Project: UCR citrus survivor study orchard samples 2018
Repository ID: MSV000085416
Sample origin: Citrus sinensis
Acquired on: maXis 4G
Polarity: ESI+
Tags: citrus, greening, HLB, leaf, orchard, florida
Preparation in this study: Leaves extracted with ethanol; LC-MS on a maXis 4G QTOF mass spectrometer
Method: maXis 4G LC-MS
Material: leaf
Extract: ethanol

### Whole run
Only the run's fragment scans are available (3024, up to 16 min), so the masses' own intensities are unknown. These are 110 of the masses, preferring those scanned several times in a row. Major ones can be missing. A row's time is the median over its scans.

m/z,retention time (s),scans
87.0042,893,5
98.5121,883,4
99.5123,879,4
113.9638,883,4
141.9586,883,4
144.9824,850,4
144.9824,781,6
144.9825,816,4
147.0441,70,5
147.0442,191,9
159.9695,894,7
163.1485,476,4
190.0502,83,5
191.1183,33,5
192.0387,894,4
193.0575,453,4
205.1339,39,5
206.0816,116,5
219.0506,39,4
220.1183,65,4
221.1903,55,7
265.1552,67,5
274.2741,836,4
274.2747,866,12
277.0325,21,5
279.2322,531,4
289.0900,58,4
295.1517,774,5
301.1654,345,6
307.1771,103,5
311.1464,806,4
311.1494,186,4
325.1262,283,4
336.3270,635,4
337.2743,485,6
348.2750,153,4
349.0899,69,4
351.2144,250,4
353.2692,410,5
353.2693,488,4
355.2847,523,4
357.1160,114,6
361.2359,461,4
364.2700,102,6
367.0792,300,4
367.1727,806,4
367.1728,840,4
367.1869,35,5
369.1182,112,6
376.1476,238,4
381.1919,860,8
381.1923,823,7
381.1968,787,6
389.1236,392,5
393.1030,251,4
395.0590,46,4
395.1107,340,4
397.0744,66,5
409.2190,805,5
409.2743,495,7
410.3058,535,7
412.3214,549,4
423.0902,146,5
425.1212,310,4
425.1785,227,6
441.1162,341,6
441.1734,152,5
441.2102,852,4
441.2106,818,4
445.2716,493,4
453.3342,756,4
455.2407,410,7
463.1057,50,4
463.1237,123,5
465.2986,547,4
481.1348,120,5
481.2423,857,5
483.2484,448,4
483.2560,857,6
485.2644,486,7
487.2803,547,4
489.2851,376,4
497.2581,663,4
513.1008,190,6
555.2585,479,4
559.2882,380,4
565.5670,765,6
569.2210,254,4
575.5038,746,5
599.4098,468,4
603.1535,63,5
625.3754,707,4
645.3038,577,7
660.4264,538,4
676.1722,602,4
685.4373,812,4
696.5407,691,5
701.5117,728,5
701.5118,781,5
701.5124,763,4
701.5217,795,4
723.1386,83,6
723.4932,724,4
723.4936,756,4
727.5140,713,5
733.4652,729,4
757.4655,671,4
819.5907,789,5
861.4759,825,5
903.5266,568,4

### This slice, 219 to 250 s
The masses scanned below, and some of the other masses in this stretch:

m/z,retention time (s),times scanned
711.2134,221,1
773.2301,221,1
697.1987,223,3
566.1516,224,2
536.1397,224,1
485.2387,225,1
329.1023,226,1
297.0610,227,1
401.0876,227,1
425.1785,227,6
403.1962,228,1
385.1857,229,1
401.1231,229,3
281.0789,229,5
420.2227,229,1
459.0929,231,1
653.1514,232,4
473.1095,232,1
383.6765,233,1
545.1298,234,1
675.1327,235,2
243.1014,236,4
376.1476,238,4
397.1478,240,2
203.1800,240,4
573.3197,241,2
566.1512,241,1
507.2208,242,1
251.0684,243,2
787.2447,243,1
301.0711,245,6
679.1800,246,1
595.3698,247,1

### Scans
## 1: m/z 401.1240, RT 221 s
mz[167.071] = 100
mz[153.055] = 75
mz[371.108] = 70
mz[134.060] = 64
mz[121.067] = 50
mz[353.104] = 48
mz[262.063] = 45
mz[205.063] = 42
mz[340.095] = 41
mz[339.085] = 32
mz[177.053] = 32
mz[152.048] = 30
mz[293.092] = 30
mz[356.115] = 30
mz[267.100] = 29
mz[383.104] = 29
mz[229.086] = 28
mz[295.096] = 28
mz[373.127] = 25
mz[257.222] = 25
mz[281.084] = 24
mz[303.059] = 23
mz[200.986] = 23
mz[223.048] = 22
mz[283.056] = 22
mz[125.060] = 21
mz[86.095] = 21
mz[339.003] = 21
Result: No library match. Formula: undetermined. Fragments with one fitting formula: 153.055 C8H9O3+, 125.060 C7H9O2+.

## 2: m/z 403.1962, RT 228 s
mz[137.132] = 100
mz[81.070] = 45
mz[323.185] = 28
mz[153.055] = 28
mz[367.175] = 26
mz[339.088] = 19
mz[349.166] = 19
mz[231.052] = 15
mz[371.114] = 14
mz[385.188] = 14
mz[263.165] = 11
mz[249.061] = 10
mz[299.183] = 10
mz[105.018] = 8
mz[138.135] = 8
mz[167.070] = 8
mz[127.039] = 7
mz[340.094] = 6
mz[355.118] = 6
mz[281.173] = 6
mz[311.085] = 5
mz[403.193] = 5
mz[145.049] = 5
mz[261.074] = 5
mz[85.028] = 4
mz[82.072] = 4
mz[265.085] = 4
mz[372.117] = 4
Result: Likely formula C19H30O9 ([M+H]+, ion C19H31O9+).
Annotated peaks:
  m/z 81.070 C6H9+
  m/z 85.028 C4H5O2+
  m/z 105.018 C3H5O4+
  m/z 127.039 C6H7O3+
  m/z 137.132 C10H17+
  m/z 145.049 C6H9O4+
  m/z 153.055 C8H9O3+
  m/z 167.070 C9H11O3+
  m/z 249.061 C9H13O8+
  m/z 263.165 C16H23O3+
  m/z 323.185 C18H27O5+ (CH4O4 lost)
  m/z 349.166 C19H25O6+ (3 H2O lost)
  m/z 367.175 C19H27O7+ (2 H2O lost)
  m/z 403.193 C19H31O9+ (precursor)
Chance of each structure for C19H30O9 [M+H]+:
  0.31 C=CC(C)(CCC=C(C)C)OC1OC(COC(=O)CC(=O)O)C(O)C(O)C1O
  0.06 CC(C)=CCCC(C)=CCOC1OC(COC(=O)CC(=O)O)C(O)C(O)C1O
  0.63 other

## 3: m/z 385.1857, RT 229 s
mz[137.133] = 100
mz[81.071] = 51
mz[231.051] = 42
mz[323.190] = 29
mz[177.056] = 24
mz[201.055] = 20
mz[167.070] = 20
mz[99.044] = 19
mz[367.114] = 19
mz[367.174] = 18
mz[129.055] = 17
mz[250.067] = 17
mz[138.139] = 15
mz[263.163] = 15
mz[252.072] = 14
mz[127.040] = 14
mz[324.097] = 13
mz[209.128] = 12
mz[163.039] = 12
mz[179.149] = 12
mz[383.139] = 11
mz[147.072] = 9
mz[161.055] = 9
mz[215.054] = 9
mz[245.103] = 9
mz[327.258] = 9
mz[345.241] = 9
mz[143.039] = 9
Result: Comes out with scan 2, and the two masses fit one molecule, C19H30O9, as [M+H]+ there and [M+H-H2O]+ here. So this ion is probably C19H29O8+.
Annotated peaks:
  m/z 99.044 C5H7O2+
  m/z 127.040 C6H7O3+
  m/z 129.055 C6H9O3+
  m/z 137.133 C10H17+
  m/z 163.039 C9H7O3+
  m/z 167.070 C9H11O3+
  m/z 177.056 C10H9O3+
  m/z 201.055 C12H9O3+
  m/z 231.051 C9H11O7+
  m/z 245.103 C11H17O6+

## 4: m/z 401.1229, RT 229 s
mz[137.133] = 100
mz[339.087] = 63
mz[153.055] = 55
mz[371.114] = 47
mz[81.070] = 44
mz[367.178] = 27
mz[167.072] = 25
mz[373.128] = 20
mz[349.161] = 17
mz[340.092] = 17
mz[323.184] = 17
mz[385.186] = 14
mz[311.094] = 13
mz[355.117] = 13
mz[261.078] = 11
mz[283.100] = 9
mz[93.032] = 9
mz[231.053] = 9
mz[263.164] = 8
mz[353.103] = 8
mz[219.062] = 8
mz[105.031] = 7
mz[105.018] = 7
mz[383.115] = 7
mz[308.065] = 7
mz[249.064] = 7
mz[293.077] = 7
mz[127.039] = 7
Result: Best ion formula, uncertain: C21H21O8+.

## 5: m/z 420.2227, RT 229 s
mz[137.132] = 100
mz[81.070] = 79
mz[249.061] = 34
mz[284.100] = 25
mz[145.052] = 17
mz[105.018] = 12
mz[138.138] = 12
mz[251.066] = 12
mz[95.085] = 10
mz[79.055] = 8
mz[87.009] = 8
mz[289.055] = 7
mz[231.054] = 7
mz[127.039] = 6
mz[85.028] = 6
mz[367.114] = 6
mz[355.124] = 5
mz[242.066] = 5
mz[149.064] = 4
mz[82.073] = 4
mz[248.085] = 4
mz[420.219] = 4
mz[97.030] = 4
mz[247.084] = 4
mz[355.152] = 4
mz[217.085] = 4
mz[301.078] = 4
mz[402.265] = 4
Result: Likely formula C19H30O9 ([M+NH4]+, ion C19H34NO9+).
Annotated peaks:
  m/z 79.055 C6H7+
  m/z 81.070 C6H9+
  m/z 85.028 C4H5O2+
  m/z 95.085 C7H11+
  m/z 105.018 C3H5O4+
  m/z 127.039 C6H7O3+
  m/z 137.132 C10H17+
  m/z 249.061 C9H13O8+
  m/z 420.219 C19H34NO9+ (precursor)
Chance of each structure for C19H30O9 [M+NH4]+:
  0.44 C=CC(C)(CCC=C(C)C)OC1OC(COC(=O)CC(=O)O)C(O)C(O)C1O
  0.33 CC(C)=CCCC(C)=CCOC1OC(COC(=O)CC(=O)O)C(O)C(O)C1O
  0.23 other

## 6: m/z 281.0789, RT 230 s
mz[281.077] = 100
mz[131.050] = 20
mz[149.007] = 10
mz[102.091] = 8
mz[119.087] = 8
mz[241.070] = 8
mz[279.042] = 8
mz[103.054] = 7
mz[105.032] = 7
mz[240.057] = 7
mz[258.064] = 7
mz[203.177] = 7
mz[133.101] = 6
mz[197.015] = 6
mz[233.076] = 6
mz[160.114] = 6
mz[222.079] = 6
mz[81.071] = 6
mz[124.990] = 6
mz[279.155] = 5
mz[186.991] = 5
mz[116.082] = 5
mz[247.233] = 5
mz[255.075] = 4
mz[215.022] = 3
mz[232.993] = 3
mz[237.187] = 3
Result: Best ion formula, uncertain: C15H14NaO4+. A better scan would help confirm this.

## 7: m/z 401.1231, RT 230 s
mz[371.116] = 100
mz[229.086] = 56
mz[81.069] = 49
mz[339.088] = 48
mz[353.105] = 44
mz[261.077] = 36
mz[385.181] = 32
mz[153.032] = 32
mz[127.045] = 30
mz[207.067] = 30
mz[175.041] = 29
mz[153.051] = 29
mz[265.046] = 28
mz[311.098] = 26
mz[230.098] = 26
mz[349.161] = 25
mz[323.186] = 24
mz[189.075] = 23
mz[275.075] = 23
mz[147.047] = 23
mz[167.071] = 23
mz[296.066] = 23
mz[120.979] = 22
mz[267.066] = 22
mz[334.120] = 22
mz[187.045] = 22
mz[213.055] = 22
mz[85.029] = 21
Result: The ion is C21H21O8+. A better scan would help confirm this.

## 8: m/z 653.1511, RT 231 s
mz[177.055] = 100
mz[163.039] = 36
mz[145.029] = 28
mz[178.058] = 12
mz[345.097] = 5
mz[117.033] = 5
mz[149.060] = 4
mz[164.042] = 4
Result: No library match. Formula: undetermined. Fragments with one fitting formula: 117.033 C8H5O+.

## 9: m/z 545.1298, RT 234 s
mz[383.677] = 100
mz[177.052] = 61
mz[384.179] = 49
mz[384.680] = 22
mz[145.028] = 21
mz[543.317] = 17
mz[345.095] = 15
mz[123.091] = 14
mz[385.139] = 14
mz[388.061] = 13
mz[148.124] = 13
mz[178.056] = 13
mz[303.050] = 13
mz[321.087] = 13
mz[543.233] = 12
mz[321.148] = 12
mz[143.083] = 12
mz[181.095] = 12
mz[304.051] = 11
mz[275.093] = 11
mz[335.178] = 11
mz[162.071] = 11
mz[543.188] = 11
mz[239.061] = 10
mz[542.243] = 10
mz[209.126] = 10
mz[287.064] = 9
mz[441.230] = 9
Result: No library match. Formula: undetermined.

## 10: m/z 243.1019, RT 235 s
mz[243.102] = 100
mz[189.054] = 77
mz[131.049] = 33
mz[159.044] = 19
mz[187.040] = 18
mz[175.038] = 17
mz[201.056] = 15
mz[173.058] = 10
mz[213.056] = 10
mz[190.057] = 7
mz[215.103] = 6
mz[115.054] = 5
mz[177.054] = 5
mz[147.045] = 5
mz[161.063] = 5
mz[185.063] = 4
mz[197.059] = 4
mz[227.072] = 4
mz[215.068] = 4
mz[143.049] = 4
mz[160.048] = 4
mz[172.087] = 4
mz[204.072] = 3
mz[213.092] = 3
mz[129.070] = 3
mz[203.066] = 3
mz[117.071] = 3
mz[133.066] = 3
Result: The ion is C15H15O3+. Class: Coumarins and derivatives.
Annotated peaks:
  m/z 115.054 C9H7+
  m/z 129.070 C10H9+
  m/z 131.049 C9H7O+
  m/z 143.049 C10H7O+
  m/z 159.044 C10H7O2+ (C5H8O lost)
  m/z 175.038 C10H7O3+ (C5H8 lost)
  m/z 177.054 C10H9O3+ (C5H6 lost)
  m/z 187.040 C11H7O3+ (C4H8 lost)
  m/z 189.054 C11H9O3+ (C4H6 lost)
  m/z 197.059 C13H9O2+ (C2H6O lost)
  m/z 213.092 C14H13O2+ (CH2O lost)
  m/z 243.102 C15H15O3+ (precursor)

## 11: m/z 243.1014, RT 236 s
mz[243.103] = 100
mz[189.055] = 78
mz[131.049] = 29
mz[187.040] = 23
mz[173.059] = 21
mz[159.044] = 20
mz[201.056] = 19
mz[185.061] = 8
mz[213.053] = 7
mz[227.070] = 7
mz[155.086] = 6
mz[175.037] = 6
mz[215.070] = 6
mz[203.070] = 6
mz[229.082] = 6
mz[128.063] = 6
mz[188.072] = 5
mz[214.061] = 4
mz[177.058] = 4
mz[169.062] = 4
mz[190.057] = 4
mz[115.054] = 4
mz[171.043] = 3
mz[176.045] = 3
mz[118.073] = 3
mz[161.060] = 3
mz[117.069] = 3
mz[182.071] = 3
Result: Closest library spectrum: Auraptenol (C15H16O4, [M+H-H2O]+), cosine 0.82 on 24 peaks; too weak to name it. Tentative formulas, best first: C15H15O3+, score 0.92. Assuming C15H15O3+: fragments: 227.070 C14H11O3+, 215.070 C13H11O3+, 203.070 C12H11O3+, 189.055 C11H9O3+, 185.061 C12H9O2+, 173.059 C11H9O2+, 159.044 C10H7O2+, 155.086 C12H11+, 131.049 C9H7O+, 115.054 C9H7+.

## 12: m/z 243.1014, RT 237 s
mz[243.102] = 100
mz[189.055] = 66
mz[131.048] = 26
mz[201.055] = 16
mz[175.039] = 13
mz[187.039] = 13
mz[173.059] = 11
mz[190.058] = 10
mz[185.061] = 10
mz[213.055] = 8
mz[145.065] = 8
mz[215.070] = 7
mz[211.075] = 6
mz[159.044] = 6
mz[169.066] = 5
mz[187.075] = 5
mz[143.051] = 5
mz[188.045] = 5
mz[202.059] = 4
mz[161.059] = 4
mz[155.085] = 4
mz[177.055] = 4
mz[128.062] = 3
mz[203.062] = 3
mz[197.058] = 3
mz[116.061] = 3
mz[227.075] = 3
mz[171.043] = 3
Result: The ion is C15H15O3+. Class: Coumarins and derivatives.
Annotated peaks:
  m/z 145.065 C10H9O+ (C5H6O2 lost)
  m/z 155.085 C12H11+ (C3H4O3 lost)
  m/z 159.044 C10H7O2+ (C5H8O lost)
  m/z 161.059 C10H9O2+ (C5H6O lost)
  m/z 173.059 C11H9O2+ (C4H6O lost)
  m/z 175.039 C10H7O3+ (C5H8 lost)
  m/z 177.055 C10H9O3+ (C5H6 lost)
  m/z 187.039 C11H7O3+ (C4H8 lost)
  m/z 187.075 C12H11O2+ (C3H4O lost)
  m/z 189.055 C11H9O3+ (C4H6 lost)
  m/z 201.055 C12H9O3+ (C3H6 lost)
  m/z 211.075 C14H11O2+ (CH4O lost)
  m/z 213.055 C13H9O3+ (C2H6 lost)
  m/z 215.070 C13H11O3+ (C2H4 lost)
  m/z 243.102 C15H15O3+ (precursor)

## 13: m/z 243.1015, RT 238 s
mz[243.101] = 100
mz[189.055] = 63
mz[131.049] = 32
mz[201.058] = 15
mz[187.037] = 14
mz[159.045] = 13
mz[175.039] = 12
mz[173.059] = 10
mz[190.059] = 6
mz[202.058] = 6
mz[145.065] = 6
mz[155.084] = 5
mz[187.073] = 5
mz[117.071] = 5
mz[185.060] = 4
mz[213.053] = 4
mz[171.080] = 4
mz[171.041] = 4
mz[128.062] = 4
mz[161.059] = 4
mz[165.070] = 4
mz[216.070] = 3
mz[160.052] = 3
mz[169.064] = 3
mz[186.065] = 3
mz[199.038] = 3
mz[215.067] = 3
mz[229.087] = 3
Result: The ion is C15H15O3+. Class: Coumarins and derivatives.
Annotated peaks:
  m/z 117.071 C9H9+
  m/z 131.049 C9H7O+
  m/z 145.065 C10H9O+ (C5H6O2 lost)
  m/z 161.059 C10H9O2+ (C5H6O lost)
  m/z 165.070 C13H9+ (C2H6O3 lost)
  m/z 171.080 C12H11O+ (C3H4O2 lost)
  m/z 173.059 C11H9O2+ (C4H6O lost)
  m/z 175.039 C10H7O3+ (C5H8 lost)
  m/z 185.060 C12H9O2+ (C3H6O lost)
  m/z 189.055 C11H9O3+ (C4H6 lost)
  m/z 199.038 C12H7O3+ (C3H8 lost)
  m/z 229.087 C14H13O3+ (CH2 lost)
  m/z 243.101 C15H15O3+ (precursor)

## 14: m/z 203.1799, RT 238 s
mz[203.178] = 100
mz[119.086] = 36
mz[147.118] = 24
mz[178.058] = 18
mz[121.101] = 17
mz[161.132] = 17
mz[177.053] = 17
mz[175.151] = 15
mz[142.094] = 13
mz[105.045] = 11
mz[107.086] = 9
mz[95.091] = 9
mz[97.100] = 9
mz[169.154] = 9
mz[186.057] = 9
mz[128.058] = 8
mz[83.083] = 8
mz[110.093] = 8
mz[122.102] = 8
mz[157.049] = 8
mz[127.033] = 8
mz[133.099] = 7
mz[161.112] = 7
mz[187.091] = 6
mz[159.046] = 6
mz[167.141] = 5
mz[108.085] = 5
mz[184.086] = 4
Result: Best ion formula, uncertain: C15H23+.

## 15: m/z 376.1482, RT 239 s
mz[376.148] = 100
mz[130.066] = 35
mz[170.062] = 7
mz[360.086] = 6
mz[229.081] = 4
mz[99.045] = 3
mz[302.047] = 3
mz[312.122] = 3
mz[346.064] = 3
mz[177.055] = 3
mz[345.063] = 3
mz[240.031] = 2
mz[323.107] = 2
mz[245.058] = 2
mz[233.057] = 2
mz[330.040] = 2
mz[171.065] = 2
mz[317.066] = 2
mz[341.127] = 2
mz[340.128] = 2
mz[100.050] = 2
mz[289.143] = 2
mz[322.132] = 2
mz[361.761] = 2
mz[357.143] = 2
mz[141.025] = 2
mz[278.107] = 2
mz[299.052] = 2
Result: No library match. Tentative formulas, best first: C16H21F3N3O4+, score 0.71. The first would be C16H20F3N3O4 as [M+H]+. Assuming C16H21F3N3O4+: fragment formulas: 233.057 C14H8F3+, 177.055 C10H9O3+, 170.062 C5H10F2NO3+, 100.050 C3H6N3O+, 99.045 C5H7O2+.

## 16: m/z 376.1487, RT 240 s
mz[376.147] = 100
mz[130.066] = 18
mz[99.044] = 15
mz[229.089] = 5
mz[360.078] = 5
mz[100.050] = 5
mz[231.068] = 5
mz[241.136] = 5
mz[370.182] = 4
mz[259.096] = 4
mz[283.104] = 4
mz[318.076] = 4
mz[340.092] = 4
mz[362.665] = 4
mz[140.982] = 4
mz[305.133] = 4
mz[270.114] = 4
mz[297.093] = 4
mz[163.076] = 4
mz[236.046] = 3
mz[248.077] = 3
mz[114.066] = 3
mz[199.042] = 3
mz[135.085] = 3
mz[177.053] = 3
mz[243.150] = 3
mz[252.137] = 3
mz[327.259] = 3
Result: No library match. Formula: undetermined. Fragments with one fitting formula: 114.066 C4H8N3O+, 99.044 C5H7O2+.

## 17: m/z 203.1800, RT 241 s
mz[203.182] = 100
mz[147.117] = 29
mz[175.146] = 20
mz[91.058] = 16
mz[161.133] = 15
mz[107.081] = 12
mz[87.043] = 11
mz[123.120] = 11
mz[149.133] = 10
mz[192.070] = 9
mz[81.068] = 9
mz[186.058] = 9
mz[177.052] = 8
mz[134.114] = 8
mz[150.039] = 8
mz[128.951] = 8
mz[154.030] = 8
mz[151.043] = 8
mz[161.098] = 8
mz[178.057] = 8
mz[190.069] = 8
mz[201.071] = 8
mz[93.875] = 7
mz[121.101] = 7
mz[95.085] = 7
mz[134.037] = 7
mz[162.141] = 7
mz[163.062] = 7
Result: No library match. Formula: undetermined. Mass differences fit C3H6 to 161.133, C4H8 to 147.117. Fragments with one fitting formula: 161.133 C12H17+, 149.133 C11H17+, 147.117 C11H15+, 121.101 C9H13+.

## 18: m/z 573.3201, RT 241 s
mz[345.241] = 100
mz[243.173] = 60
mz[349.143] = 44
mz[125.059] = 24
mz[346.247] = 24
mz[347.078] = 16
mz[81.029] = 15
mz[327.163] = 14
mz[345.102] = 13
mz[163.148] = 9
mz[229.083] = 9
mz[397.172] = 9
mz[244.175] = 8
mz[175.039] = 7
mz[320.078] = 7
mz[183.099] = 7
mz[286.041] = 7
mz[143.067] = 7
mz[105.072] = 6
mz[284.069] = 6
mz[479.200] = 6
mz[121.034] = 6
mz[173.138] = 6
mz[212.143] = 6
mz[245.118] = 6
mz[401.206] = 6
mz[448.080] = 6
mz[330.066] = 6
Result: Best ion formula, uncertain: C34H46NaO6+.
Annotated peaks:
  m/z 143.067 C5H12NaO3+
  m/z 163.148 C12H19+
  m/z 175.039 C10H7O3+
  m/z 183.099 C8H16NaO3+
  m/z 229.083 C12H14NaO3+
  m/z 243.173 C15H24NaO+
  m/z 345.241 C20H34NaO3+
  m/z 349.143 C22H21O4+

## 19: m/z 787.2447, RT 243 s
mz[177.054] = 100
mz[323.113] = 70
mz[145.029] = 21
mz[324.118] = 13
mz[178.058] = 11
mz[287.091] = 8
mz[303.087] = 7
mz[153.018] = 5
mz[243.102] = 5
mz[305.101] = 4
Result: The ion is C38H43O18+. Class: Flavonoids.
Annotated peaks:
  m/z 145.029 C9H5O2+
  m/z 153.018 C7H5O4+
  m/z 177.054 C10H9O3+
  m/z 243.102 C15H15O3+
  m/z 287.091 C16H15O5+
  m/z 303.087 C16H15O6+
  m/z 323.113 C16H19O7+

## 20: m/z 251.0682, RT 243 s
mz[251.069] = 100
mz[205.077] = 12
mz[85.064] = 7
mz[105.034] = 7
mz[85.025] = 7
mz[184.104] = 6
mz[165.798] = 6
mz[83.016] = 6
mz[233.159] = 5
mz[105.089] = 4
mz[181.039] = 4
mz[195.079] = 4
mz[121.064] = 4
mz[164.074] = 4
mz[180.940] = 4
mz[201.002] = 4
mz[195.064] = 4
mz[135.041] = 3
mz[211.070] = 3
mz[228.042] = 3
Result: The ion is C14H12NaO3+. Another ion of the same compound would help confirm this.

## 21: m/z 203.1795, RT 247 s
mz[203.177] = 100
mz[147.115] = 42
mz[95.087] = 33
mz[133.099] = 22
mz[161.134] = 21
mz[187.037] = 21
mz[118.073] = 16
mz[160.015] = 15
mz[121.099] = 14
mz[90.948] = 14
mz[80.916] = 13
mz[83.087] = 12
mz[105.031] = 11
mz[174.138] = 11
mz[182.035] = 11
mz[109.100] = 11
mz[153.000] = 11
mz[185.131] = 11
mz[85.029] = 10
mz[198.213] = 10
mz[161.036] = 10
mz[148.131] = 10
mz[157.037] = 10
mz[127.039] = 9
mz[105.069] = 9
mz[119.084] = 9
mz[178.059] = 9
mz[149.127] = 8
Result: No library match. Formula: undetermined. Fragments with one fitting formula: 105.069 C8H9+.

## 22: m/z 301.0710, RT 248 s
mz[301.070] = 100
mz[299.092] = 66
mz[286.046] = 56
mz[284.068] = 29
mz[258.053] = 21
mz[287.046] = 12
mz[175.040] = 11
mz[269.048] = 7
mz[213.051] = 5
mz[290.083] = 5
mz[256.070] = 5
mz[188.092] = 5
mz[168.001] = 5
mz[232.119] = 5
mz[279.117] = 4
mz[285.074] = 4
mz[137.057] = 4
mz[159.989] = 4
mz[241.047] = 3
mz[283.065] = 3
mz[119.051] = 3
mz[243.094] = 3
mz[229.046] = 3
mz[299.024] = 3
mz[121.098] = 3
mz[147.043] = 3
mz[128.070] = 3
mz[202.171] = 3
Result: The ion is C16H13O6+.
Annotated peaks:
  m/z 147.043 C9H7O2+
  m/z 258.053 C14H10O5+•
  m/z 284.068 C16H12O5+•
  m/z 286.046 C15H10O6+•
  m/z 301.070 C16H13O6+ (precursor)

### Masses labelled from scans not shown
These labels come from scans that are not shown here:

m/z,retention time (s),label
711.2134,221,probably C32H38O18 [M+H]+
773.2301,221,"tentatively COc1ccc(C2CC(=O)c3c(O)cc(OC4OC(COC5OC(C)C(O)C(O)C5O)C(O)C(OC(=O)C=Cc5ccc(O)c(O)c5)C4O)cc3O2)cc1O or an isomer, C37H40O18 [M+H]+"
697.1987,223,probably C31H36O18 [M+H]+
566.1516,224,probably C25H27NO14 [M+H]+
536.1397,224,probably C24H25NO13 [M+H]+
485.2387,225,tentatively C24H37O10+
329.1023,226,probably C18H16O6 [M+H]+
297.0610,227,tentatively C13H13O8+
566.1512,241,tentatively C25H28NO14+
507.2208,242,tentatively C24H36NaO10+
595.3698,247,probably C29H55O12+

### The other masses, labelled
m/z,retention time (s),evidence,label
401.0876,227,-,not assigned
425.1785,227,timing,probably [M+Na]+ of the molecule that gives 403.1962 (C19H30O9)
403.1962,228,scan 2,probably C19H30O9 [M+H]+
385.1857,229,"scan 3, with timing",probably [M+H-H2O]+ of the molecule that gives 403.1962 (C19H30O9)
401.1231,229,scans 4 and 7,tentatively C21H21O8+
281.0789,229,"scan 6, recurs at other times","tentatively C15H14NaO4+ (perhaps background, or a peak's tail)"
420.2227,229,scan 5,probably C19H30O9 [M+NH4]+
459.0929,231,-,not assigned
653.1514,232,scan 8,not assigned
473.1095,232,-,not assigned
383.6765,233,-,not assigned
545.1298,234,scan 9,not assigned
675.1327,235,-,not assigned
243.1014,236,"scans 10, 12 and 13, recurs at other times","C15H15O3+ (perhaps background, or a peak's tail)"
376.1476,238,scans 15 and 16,not assigned
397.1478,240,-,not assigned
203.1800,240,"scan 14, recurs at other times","tentatively C15H23+ (perhaps background, or a peak's tail)"
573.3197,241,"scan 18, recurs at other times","tentatively C34H46NaO6+ (perhaps background, or a peak's tail)"
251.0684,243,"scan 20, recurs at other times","probably C14H12NaO3+ (perhaps background, or a peak's tail)"
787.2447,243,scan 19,C38H43O18+
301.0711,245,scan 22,C16H13O6+
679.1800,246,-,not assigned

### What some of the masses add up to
- At 228 s, 3 masses probably come from one molecule, C19H30O9: 403.1962 [M+H]+, 425.1785 [M+Na]+ and 385.1857 [M+H-H2O]+.